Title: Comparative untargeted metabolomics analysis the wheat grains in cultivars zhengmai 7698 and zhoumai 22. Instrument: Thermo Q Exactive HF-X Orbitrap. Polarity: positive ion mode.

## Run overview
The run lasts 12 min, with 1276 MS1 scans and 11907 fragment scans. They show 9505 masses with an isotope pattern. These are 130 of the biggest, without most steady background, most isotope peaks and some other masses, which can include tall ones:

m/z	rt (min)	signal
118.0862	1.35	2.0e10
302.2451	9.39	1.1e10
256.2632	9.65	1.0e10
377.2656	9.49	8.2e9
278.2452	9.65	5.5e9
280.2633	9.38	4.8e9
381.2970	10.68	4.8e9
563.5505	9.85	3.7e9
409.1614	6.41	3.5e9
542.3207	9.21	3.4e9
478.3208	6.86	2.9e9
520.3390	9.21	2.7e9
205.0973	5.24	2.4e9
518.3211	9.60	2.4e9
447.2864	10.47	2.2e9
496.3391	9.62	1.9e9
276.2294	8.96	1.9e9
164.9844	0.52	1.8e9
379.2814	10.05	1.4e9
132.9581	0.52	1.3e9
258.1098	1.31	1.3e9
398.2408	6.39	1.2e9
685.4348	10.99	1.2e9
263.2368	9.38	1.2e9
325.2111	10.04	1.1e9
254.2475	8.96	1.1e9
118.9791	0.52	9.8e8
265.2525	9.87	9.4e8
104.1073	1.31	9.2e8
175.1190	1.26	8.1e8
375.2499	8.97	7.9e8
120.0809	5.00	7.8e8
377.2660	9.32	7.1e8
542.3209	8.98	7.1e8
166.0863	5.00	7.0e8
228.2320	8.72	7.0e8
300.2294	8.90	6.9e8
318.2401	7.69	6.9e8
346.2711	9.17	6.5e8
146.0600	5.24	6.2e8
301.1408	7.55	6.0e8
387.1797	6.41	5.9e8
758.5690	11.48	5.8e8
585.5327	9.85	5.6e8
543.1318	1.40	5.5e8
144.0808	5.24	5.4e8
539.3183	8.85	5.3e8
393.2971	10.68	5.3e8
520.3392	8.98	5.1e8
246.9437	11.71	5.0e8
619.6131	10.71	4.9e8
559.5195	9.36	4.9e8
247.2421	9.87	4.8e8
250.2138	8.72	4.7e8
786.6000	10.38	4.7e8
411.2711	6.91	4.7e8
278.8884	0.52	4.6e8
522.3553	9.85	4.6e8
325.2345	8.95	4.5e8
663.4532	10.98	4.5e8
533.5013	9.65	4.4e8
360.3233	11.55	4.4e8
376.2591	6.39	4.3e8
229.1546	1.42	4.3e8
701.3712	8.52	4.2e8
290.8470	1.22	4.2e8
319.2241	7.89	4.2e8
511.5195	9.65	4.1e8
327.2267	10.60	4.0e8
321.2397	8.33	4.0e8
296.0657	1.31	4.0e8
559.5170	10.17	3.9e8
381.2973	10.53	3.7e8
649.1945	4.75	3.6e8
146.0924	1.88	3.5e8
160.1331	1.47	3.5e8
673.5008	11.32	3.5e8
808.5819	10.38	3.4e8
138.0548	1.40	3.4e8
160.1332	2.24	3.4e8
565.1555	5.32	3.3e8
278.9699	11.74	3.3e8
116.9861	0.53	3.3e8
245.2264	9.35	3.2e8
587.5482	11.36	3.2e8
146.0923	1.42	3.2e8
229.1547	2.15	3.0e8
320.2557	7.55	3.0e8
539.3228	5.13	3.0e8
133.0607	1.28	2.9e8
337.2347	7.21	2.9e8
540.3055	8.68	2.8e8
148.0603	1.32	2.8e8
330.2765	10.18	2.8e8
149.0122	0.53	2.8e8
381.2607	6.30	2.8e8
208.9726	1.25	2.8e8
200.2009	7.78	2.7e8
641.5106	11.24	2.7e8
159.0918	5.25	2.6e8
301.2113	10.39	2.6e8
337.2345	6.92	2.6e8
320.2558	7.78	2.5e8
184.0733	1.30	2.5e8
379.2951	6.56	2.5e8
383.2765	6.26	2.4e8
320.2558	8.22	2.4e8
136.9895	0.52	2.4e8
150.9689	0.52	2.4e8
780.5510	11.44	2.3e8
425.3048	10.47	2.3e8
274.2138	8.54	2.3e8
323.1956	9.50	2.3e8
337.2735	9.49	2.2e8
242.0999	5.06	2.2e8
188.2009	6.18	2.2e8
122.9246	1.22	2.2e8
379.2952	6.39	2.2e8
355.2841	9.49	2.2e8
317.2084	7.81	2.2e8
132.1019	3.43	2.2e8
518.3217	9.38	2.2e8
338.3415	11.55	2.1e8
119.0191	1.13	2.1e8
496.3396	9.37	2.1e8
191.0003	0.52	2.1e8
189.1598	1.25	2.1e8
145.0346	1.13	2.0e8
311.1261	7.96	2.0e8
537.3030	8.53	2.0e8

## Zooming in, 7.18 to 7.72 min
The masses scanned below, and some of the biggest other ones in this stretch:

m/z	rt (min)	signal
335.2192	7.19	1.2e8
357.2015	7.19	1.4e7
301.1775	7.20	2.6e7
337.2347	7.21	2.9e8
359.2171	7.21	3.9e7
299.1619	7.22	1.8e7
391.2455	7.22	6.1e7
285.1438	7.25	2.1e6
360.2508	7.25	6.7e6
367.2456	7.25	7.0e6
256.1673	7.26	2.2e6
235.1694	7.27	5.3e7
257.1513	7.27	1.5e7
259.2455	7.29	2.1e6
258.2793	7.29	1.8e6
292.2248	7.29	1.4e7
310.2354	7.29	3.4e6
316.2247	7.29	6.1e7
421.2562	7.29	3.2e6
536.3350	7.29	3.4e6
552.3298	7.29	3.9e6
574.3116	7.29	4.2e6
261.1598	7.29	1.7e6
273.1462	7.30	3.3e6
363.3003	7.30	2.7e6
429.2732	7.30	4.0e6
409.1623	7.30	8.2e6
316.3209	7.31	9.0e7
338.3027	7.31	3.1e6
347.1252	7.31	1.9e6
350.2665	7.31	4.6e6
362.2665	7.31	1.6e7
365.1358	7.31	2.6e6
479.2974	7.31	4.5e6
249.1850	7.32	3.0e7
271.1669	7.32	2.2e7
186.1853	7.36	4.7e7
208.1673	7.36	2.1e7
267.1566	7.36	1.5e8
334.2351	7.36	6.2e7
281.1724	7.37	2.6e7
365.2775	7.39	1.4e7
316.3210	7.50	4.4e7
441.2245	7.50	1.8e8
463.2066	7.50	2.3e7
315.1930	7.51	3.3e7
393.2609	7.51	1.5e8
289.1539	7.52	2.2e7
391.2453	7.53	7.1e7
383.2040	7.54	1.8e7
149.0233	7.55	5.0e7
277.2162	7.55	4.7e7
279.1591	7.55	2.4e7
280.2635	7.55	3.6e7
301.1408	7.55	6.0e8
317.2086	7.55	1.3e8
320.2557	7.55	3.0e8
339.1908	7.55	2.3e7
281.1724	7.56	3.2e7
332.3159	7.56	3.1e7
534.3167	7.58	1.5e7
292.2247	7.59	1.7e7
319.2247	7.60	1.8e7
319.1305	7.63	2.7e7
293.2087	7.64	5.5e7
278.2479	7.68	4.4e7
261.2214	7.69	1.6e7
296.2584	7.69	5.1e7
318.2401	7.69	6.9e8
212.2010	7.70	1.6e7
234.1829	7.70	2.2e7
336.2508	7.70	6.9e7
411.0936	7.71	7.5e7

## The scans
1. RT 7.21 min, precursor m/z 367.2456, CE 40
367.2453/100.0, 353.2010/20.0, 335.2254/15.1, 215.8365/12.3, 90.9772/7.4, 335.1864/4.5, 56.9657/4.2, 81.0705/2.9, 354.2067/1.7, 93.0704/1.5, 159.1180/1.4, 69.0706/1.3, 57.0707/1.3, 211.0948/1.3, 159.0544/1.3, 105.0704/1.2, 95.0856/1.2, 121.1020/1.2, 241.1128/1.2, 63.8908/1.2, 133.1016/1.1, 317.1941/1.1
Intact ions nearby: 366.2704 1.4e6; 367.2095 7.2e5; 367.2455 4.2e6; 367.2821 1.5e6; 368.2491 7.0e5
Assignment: Tentative composition C19H36NaO5+. Another ion of the same compound would help confirm this.

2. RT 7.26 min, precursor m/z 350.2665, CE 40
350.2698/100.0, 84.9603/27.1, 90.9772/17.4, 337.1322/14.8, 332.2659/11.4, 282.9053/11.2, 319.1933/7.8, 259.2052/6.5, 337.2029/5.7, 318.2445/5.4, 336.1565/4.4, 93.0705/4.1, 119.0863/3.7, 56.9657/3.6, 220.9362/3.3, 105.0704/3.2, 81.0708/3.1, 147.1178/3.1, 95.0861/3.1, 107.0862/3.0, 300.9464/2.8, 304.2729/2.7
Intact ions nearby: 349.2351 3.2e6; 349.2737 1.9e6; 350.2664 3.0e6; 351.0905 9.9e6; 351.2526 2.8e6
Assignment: Fragments with one fitting formula: 147.1178 C11H15+, 119.0863 C9H11+, 107.0862 C8H11+, 105.0704 C8H9+, 95.0861 C7H11+, 93.0705 C7H9+, 81.0708 C6H9+. The spectrum may be mixed.

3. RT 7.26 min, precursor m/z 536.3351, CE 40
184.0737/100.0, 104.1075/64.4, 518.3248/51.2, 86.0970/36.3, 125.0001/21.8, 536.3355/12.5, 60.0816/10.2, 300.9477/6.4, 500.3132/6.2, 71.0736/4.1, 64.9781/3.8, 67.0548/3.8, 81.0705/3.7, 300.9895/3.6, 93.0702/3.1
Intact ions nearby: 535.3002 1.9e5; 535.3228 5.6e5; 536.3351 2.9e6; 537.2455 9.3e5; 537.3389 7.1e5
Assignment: Tentatively the lipid LPC 18:2;O (C26H50NO8P, [M+H]+).
Fragment ions: 60.0816: C3H10N+; 86.0970: C5H12N+; 104.1075: C5H14NO+; 125.0001: C2H6O4P+; 184.0737: C5H15NO4P+; 500.3132: C26H47NO6P+ (2 H2O lost); 518.3248: C26H49NO7P+ (H2O lost); 536.3355: C26H51NO8P+ precursor

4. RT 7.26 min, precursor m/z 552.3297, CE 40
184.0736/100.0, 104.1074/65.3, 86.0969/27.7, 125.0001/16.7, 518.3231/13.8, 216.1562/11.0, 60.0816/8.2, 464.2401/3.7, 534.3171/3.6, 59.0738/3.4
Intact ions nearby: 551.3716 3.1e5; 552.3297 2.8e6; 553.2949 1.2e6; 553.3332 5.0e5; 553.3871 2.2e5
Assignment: Tentatively the lipid LPC 18:2;O2 (C26H50NO9P, [M+H]+).
Fragment ions: 60.0816: C3H10N+; 86.0969: C5H12N+; 104.1074: C5H14NO+; 125.0001: C2H6O4P+; 184.0736: C5H15NO4P+

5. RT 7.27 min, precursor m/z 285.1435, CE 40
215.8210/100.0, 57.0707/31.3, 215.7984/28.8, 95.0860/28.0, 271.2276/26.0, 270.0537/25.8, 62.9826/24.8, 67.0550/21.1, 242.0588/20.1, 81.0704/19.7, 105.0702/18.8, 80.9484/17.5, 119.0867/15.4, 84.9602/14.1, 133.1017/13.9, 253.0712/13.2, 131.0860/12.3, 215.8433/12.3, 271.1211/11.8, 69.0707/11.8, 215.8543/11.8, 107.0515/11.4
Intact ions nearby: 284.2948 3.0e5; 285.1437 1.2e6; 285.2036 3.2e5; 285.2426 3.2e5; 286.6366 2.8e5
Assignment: Fragments with one fitting formula: 133.1017 C10H13+, 131.0860 C10H11+, 105.0702 C8H9+, 95.0860 C7H11+, 81.0704 C6H9+, 69.0707 C5H9+, 67.0550 C5H7+, 57.0707 C4H9+. The spectrum may be mixed.

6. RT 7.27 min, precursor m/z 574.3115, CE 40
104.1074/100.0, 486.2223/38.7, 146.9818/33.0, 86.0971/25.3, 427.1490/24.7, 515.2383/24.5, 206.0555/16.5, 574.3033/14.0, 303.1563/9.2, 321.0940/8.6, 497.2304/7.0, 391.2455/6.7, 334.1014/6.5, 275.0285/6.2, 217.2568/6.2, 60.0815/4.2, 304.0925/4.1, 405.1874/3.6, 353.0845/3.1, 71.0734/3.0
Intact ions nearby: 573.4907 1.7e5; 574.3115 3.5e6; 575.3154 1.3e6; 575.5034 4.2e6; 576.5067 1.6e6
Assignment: Comes out with scan 4, and the two masses fit one molecule, C26H50NO9P, as [M+H]+ there and [M+Na]+ here. Tentatively the lipid LPC 18:2;O2 (C26H50NO9P, [M+Na]+).
Fragment ions: 60.0815: C3H10N+; 86.0971: C5H12N+; 104.1074: C5H14NO+; 146.9818: C2H5NaO4P+; 206.0555: C5H14NNaO4P+; 304.0925: C10H20NNaO6P+; 391.2455: C21H36NaO5+; 486.2223: C21H38NNaO8P+ (C5H12O lost); 515.2383: C23H41NaO9P+ (C3H9N lost)

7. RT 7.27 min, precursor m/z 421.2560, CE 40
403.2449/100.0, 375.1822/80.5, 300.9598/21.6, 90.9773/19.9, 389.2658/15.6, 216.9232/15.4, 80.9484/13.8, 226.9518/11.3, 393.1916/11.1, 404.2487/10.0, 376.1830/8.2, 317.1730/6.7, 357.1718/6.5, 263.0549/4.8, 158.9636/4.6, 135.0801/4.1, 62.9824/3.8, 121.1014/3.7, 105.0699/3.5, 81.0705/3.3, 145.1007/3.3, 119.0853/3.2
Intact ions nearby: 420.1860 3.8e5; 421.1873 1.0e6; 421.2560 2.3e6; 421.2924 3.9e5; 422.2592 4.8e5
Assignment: Tentative composition C22H38NaO6+. Another ion of the same compound would help confirm this.

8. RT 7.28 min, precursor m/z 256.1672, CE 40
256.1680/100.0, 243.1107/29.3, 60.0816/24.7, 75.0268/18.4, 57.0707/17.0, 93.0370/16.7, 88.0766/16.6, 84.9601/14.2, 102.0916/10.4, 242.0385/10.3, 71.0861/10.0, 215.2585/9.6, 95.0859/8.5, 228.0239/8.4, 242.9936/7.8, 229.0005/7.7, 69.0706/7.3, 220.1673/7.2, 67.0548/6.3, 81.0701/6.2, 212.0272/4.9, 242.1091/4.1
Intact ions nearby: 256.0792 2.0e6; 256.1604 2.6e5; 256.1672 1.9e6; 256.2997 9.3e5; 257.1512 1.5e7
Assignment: Fragments with one fitting formula: 102.0916 C5H12NO+, 95.0859 C7H11+, 88.0766 C4H10NO+, 81.0701 C6H9+, 71.0861 C5H11+, 69.0706 C5H9+, 67.0548 C5H7+, 60.0816 C3H10N+, 57.0707 C4H9+. The spectrum may be mixed.

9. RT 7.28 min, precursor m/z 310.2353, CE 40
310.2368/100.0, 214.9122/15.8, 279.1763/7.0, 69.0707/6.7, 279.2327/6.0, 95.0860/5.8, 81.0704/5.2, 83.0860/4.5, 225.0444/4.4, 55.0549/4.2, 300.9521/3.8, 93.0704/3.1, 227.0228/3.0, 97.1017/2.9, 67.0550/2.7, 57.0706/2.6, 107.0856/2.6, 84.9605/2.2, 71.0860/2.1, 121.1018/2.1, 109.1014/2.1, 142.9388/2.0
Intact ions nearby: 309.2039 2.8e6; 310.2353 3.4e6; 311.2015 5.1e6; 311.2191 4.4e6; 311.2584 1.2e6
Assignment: Fragments with one fitting formula: 109.1014 C8H13+, 107.0856 C8H11+, 97.1017 C7H13+, 95.0860 C7H11+, 93.0704 C7H9+, 83.0860 C6H11+, 81.0704 C6H9+, 71.0860 C5H11+, 69.0707 C5H9+, 67.0550 C5H7+, 57.0706 C4H9+, 55.0549 C4H7+.

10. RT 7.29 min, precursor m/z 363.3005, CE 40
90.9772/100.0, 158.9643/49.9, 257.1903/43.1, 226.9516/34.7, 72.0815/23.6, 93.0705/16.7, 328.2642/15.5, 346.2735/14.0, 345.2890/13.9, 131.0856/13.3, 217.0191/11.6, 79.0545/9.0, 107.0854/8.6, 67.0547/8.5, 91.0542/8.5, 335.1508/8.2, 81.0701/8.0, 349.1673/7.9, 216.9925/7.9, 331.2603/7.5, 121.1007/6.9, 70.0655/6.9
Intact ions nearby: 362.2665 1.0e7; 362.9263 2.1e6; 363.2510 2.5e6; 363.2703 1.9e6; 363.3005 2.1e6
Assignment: Tentative composition C22H39N2O2+. Another ion of the same compound would help confirm this. The spectrum may be mixed.

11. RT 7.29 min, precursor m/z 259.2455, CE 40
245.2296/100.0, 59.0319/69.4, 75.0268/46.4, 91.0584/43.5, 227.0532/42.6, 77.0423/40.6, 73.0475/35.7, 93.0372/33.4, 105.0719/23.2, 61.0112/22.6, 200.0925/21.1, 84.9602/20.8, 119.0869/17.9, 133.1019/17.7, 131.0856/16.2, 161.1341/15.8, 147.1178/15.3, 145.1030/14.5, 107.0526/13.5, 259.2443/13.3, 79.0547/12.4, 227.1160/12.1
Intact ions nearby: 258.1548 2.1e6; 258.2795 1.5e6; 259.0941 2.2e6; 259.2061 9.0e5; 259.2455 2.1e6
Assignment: Not annotated. The spectrum may be mixed.

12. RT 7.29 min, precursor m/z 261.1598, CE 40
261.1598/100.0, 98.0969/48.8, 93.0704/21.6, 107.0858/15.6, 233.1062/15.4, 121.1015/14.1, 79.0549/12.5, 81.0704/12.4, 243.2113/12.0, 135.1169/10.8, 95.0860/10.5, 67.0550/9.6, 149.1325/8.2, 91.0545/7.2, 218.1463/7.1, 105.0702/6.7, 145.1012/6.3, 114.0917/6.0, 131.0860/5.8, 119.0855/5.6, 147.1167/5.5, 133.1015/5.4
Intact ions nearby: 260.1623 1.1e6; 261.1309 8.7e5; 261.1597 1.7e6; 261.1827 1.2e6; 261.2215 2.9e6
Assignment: C15H21N2O2+; most likely C15H20N2O2 as [M+H]+. No structure assigned. The spectrum may be mixed.
Fragment ions: 67.0550: C5H7+; 79.0549: C6H7+; 81.0704: C6H9+; 91.0545: C7H7+; 93.0704: C7H9+; 95.0860: C7H11+; 98.0969: C6H12N+; 105.0702: C8H9+; 107.0858: C8H11+; 114.0917: C6H12NO+; 119.0855: C9H11+; 121.1015: C9H13+; 131.0860: C10H11+; 133.1015: C10H13+; 135.1169: C10H15+; 145.1012: C11H13+; 147.1167: C11H15+; 149.1325: C11H17+; 261.1598: C15H21N2O2+ precursor

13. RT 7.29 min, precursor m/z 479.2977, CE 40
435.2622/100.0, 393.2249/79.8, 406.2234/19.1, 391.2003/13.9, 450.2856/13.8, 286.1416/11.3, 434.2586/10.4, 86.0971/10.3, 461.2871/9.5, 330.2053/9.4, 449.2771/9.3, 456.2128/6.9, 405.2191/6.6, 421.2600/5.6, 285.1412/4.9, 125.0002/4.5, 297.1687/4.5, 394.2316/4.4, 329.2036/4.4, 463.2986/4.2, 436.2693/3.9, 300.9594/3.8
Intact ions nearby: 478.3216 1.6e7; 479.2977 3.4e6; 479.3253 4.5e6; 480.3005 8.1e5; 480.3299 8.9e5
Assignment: Fragments with one fitting formula: 86.0971 C5H12N+. The spectrum may be mixed.

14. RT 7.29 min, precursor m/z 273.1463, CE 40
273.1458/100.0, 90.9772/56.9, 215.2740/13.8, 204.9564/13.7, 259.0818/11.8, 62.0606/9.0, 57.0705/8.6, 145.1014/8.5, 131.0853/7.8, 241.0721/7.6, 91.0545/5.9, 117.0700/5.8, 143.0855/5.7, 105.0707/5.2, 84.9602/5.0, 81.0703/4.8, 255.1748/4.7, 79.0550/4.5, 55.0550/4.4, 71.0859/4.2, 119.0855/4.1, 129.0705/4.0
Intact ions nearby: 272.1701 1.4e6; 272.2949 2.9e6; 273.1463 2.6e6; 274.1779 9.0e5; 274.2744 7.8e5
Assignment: Fragments with one fitting formula: 145.1014 C11H13+, 131.0853 C10H11+, 119.0855 C9H11+, 117.0700 C9H9+, 105.0707 C8H9+, 91.0545 C7H7+, 81.0703 C6H9+, 79.0550 C6H7+, 71.0859 C5H11+, 62.0606 C2H8NO+, 57.0705 C4H9+, 55.0550 C4H7+. The spectrum may be mixed.

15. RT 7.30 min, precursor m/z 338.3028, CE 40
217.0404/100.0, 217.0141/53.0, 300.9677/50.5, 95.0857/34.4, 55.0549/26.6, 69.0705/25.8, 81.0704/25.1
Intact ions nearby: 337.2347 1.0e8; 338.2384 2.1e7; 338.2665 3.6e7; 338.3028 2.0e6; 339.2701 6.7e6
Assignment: Composition C19H41NNaO2+; not identified further. Another ion of the same compound would help confirm this. The spectrum may be mixed.

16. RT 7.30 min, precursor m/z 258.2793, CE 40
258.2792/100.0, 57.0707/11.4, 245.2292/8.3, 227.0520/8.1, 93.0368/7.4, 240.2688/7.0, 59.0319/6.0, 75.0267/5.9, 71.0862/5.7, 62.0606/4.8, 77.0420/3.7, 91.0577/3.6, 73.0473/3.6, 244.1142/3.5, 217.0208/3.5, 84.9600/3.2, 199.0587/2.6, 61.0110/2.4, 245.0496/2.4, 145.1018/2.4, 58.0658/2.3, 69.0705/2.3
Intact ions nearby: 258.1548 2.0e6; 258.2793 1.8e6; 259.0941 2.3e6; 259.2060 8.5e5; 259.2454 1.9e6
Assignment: C16H36NO+; most likely C16H35NO as [M+H]+. No structure assigned. The spectrum may be mixed.

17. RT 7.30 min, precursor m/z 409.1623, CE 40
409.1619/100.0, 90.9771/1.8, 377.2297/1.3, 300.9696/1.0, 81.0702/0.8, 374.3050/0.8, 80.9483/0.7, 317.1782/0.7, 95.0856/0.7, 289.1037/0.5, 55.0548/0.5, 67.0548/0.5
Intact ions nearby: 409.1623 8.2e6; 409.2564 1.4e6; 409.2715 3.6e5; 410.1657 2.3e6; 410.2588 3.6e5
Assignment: Tentative composition C22H26NaO6+. A better scan would help confirm this.

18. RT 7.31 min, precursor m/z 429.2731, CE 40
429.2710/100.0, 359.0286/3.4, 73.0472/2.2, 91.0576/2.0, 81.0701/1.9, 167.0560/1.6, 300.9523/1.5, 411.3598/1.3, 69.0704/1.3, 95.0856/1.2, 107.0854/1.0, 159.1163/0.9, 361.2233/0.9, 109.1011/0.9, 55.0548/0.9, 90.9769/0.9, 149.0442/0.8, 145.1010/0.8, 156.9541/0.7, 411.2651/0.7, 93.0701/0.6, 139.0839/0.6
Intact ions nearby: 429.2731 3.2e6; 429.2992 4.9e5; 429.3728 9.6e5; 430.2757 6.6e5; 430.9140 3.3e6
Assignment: Losses from the precursor: H2O to 411.2651. Fragments with one fitting formula: 145.1010 C11H13+, 109.1011 C8H13+, 107.0854 C8H11+, 95.0856 C7H11+, 93.0701 C7H9+, 81.0701 C6H9+, 69.0704 C5H9+, 55.0548 C4H7+.

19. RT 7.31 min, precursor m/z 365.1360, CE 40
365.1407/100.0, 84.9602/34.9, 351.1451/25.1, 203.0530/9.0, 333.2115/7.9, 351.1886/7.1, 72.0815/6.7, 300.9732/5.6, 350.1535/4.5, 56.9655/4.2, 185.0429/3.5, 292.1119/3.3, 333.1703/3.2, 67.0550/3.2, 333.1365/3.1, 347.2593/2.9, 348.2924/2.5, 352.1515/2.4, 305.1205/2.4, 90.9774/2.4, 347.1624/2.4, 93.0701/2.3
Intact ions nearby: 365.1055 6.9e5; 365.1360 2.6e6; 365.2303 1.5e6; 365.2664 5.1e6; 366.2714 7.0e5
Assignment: Fragments with one fitting formula: 93.0701 C7H9+, 72.0815 C4H10N+, 67.0550 C5H7+. The spectrum may be mixed.

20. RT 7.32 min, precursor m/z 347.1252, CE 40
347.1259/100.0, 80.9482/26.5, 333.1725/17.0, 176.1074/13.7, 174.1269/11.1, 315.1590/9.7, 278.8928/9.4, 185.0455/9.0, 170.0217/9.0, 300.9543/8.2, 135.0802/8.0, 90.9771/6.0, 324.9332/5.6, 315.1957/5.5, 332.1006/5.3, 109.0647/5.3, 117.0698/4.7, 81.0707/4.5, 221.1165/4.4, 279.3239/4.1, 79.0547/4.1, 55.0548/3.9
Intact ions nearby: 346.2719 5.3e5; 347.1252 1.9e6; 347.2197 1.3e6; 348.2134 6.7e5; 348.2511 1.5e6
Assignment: Fragments with one fitting formula: 117.0698 C9H9+, 81.0707 C6H9+, 79.0547 C6H7+, 55.0548 C4H7+. The spectrum may be mixed.

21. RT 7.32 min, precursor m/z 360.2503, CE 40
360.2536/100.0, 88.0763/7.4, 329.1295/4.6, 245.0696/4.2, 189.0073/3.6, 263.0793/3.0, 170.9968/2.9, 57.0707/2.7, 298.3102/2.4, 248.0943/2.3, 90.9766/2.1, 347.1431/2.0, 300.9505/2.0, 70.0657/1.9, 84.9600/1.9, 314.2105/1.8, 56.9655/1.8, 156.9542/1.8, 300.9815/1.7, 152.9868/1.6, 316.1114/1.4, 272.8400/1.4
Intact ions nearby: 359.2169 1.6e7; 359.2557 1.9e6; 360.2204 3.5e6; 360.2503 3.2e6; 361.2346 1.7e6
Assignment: Tentative composition C20H35NNaO3+. Another ion of the same compound would help confirm this. The spectrum may be mixed.

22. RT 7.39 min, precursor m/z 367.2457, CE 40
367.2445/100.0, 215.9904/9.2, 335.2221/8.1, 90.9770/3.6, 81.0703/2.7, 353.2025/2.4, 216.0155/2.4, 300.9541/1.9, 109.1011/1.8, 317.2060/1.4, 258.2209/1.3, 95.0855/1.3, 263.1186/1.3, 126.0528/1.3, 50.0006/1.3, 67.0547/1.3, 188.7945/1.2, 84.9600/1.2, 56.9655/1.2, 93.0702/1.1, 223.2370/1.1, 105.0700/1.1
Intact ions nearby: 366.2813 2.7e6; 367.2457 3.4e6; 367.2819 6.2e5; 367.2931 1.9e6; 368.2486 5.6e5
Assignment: Tentative composition C19H36NaO5+. Another ion of the same compound would help confirm this.

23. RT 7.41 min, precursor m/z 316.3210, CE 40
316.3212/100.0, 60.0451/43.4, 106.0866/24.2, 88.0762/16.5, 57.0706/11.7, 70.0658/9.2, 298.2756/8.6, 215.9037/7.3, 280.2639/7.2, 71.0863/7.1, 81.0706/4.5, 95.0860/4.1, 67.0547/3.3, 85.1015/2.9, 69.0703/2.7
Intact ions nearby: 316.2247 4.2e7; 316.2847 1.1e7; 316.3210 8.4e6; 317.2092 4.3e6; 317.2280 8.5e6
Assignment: Composition C19H42NO2+; not identified further. A better scan would help confirm this. The spectrum may be mixed.
Fragment ions: 57.0706: C4H9+; 67.0547: C5H7+; 69.0703: C5H9+; 71.0863: C5H11+; 81.0706: C6H9+; 85.1015: C6H13+; 95.0860: C7H11+; 316.3212: C19H42NO2+ precursor

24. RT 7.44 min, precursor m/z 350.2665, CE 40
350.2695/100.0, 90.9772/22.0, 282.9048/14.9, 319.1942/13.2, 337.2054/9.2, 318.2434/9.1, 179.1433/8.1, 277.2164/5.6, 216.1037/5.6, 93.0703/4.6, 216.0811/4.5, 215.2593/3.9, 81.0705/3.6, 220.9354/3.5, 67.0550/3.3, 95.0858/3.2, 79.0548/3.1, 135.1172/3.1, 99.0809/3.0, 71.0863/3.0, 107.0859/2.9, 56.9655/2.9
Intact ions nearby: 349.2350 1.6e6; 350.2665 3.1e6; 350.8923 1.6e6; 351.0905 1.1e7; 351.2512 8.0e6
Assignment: Tentative composition C19H37NNaO3+. Another ion of the same compound would help confirm this. The spectrum may be mixed.

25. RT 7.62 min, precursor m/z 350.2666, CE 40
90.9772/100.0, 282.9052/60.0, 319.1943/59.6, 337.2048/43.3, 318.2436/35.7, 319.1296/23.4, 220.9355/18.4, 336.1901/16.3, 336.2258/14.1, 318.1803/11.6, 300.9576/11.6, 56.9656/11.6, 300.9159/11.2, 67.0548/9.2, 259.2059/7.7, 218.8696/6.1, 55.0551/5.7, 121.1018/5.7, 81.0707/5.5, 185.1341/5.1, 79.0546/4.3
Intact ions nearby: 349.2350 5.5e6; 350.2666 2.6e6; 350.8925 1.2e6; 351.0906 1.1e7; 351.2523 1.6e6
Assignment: Fragments with one fitting formula: 121.1018 C9H13+, 81.0707 C6H9+, 67.0548 C5H7+, 55.0551 C4H7+.

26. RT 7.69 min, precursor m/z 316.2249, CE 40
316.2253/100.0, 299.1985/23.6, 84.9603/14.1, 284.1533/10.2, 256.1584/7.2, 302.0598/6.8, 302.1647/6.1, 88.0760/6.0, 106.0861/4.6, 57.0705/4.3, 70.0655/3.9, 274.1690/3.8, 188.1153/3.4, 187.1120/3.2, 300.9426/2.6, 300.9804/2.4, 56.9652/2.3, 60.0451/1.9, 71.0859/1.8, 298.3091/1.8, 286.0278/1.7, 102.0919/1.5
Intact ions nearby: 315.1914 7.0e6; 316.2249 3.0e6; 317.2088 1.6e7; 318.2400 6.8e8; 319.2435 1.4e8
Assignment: Losses from the precursor: NH3 to 299.1985. Fragments with one fitting formula: 106.0861 C4H12NO2+, 102.0919 C5H12NO+, 88.0760 C4H10NO+, 71.0859 C5H11+, 70.0655 C4H8N+, 60.0451 C2H6NO+, 57.0705 C4H9+. Commonly read as 70.0655 (proline immonium), though other structures fit.

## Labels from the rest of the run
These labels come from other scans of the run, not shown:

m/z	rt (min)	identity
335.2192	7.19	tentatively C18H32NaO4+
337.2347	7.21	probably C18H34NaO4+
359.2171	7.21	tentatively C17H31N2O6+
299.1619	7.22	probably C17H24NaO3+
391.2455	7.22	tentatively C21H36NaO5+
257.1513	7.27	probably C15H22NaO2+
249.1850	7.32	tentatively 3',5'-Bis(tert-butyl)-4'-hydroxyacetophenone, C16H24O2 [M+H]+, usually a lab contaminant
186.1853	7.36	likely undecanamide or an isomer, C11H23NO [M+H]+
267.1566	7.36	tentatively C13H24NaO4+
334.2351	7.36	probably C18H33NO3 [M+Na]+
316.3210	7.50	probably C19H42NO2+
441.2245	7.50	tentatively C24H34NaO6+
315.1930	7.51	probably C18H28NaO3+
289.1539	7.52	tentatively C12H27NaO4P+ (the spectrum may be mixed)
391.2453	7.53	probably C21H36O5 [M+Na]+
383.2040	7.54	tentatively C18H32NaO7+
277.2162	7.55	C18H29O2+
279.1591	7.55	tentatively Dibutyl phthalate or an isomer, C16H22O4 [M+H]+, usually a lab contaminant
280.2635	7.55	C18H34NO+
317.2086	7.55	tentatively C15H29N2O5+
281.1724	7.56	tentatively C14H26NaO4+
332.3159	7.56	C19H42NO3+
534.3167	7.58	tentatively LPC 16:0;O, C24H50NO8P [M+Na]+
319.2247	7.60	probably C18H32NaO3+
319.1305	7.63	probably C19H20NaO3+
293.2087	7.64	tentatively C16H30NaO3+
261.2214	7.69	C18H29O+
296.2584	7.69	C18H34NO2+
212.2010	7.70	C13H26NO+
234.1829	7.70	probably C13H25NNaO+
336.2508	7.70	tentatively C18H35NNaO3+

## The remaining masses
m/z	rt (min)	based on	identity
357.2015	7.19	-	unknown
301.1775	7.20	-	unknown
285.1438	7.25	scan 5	unknown
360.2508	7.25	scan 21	tentatively C20H35NNaO3+ (the spectrum may be mixed)
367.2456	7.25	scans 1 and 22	tentatively C19H36NaO5+
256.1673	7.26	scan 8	unknown
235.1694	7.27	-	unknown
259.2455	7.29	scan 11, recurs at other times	unknown (perhaps background, or a peak's tail)
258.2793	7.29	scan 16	probably C16H35NO [M+H]+ (the spectrum may be mixed)
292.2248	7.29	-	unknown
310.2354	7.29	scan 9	unknown
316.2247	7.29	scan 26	unknown
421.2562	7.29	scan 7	tentatively C22H38NaO6+
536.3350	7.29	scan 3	tentatively LPC 18:2;O, C26H50NO8P [M+H]+
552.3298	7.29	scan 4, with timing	probably [M+H]+ of the molecule that gives 574.3116 (tentatively LPC 18:2;O2)
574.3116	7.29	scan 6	tentatively LPC 18:2;O2, C26H50NO9P [M+Na]+
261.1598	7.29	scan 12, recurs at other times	probably C15H20N2O2 [M+H]+ (the spectrum may be mixed) (perhaps background, or a peak's tail)
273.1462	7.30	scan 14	unknown
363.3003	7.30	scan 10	tentatively C22H39N2O2+ (the spectrum may be mixed)
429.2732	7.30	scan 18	unknown
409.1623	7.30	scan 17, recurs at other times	tentatively C22H26NaO6+ (perhaps background, or a peak's tail)
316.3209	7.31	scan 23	probably C19H42NO2+ (the spectrum may be mixed)
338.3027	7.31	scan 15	probably C19H41NNaO2+ (the spectrum may be mixed)
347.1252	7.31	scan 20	unknown
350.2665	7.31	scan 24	tentatively C19H37NNaO3+ (the spectrum may be mixed)
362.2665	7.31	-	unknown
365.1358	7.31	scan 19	unknown
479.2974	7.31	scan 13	unknown
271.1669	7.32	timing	probably [M+Na]+ of the molecule that gives 249.1850 (tentatively 3',5'-Bis(tert-butyl)-4'-hydroxyacetophenone), usually a lab contaminant
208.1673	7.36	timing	probably [M+Na]+ of the molecule that gives 186.1853 (likely undecanamide or an isomer)
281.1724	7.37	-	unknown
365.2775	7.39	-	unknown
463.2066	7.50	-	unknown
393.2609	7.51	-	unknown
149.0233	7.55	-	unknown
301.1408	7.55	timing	probably [M+Na]+ of the molecule that gives 279.1591 (tentatively Dibutyl phthalate or an isomer), usually a lab contaminant
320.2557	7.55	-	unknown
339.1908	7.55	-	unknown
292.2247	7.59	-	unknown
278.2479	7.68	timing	probably [M+H-H2O]+ of the molecule that gives 296.2584 (C18H33NO2)
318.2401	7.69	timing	probably [M+Na]+ of the molecule that gives 296.2584 (C18H33NO2)
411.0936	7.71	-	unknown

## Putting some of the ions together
- At 7.29 min, 2 masses probably come from one molecule, tentatively LPC 18:2;O2 (C26H50NO9P): 574.3116 [M+Na]+ and 552.3298 [M+H]+.
- At 7.32 min, 2 masses probably come from one molecule, tentatively 3',5'-Bis(tert-butyl)-4'-hydroxyacetophenone (C16H24O2), usually a lab contaminant: 249.1850 [M+H]+ and 271.1669 [M+Na]+.
- At 7.36 min, 2 masses probably come from one molecule, likely undecanamide or an isomer (C11H23NO): 186.1853 [M+H]+ and 208.1673 [M+Na]+.
- At 7.55 min, 2 masses probably come from one molecule, tentatively Dibutyl phthalate or an isomer (C16H22O4), usually a lab contaminant: 279.1591 [M+H]+ and 301.1408 [M+Na]+.
- At 7.69 min, 3 masses probably come from one molecule, C18H33NO2: 296.2584 [M+H]+, 318.2401 [M+Na]+ and 278.2479 [M+H-H2O]+.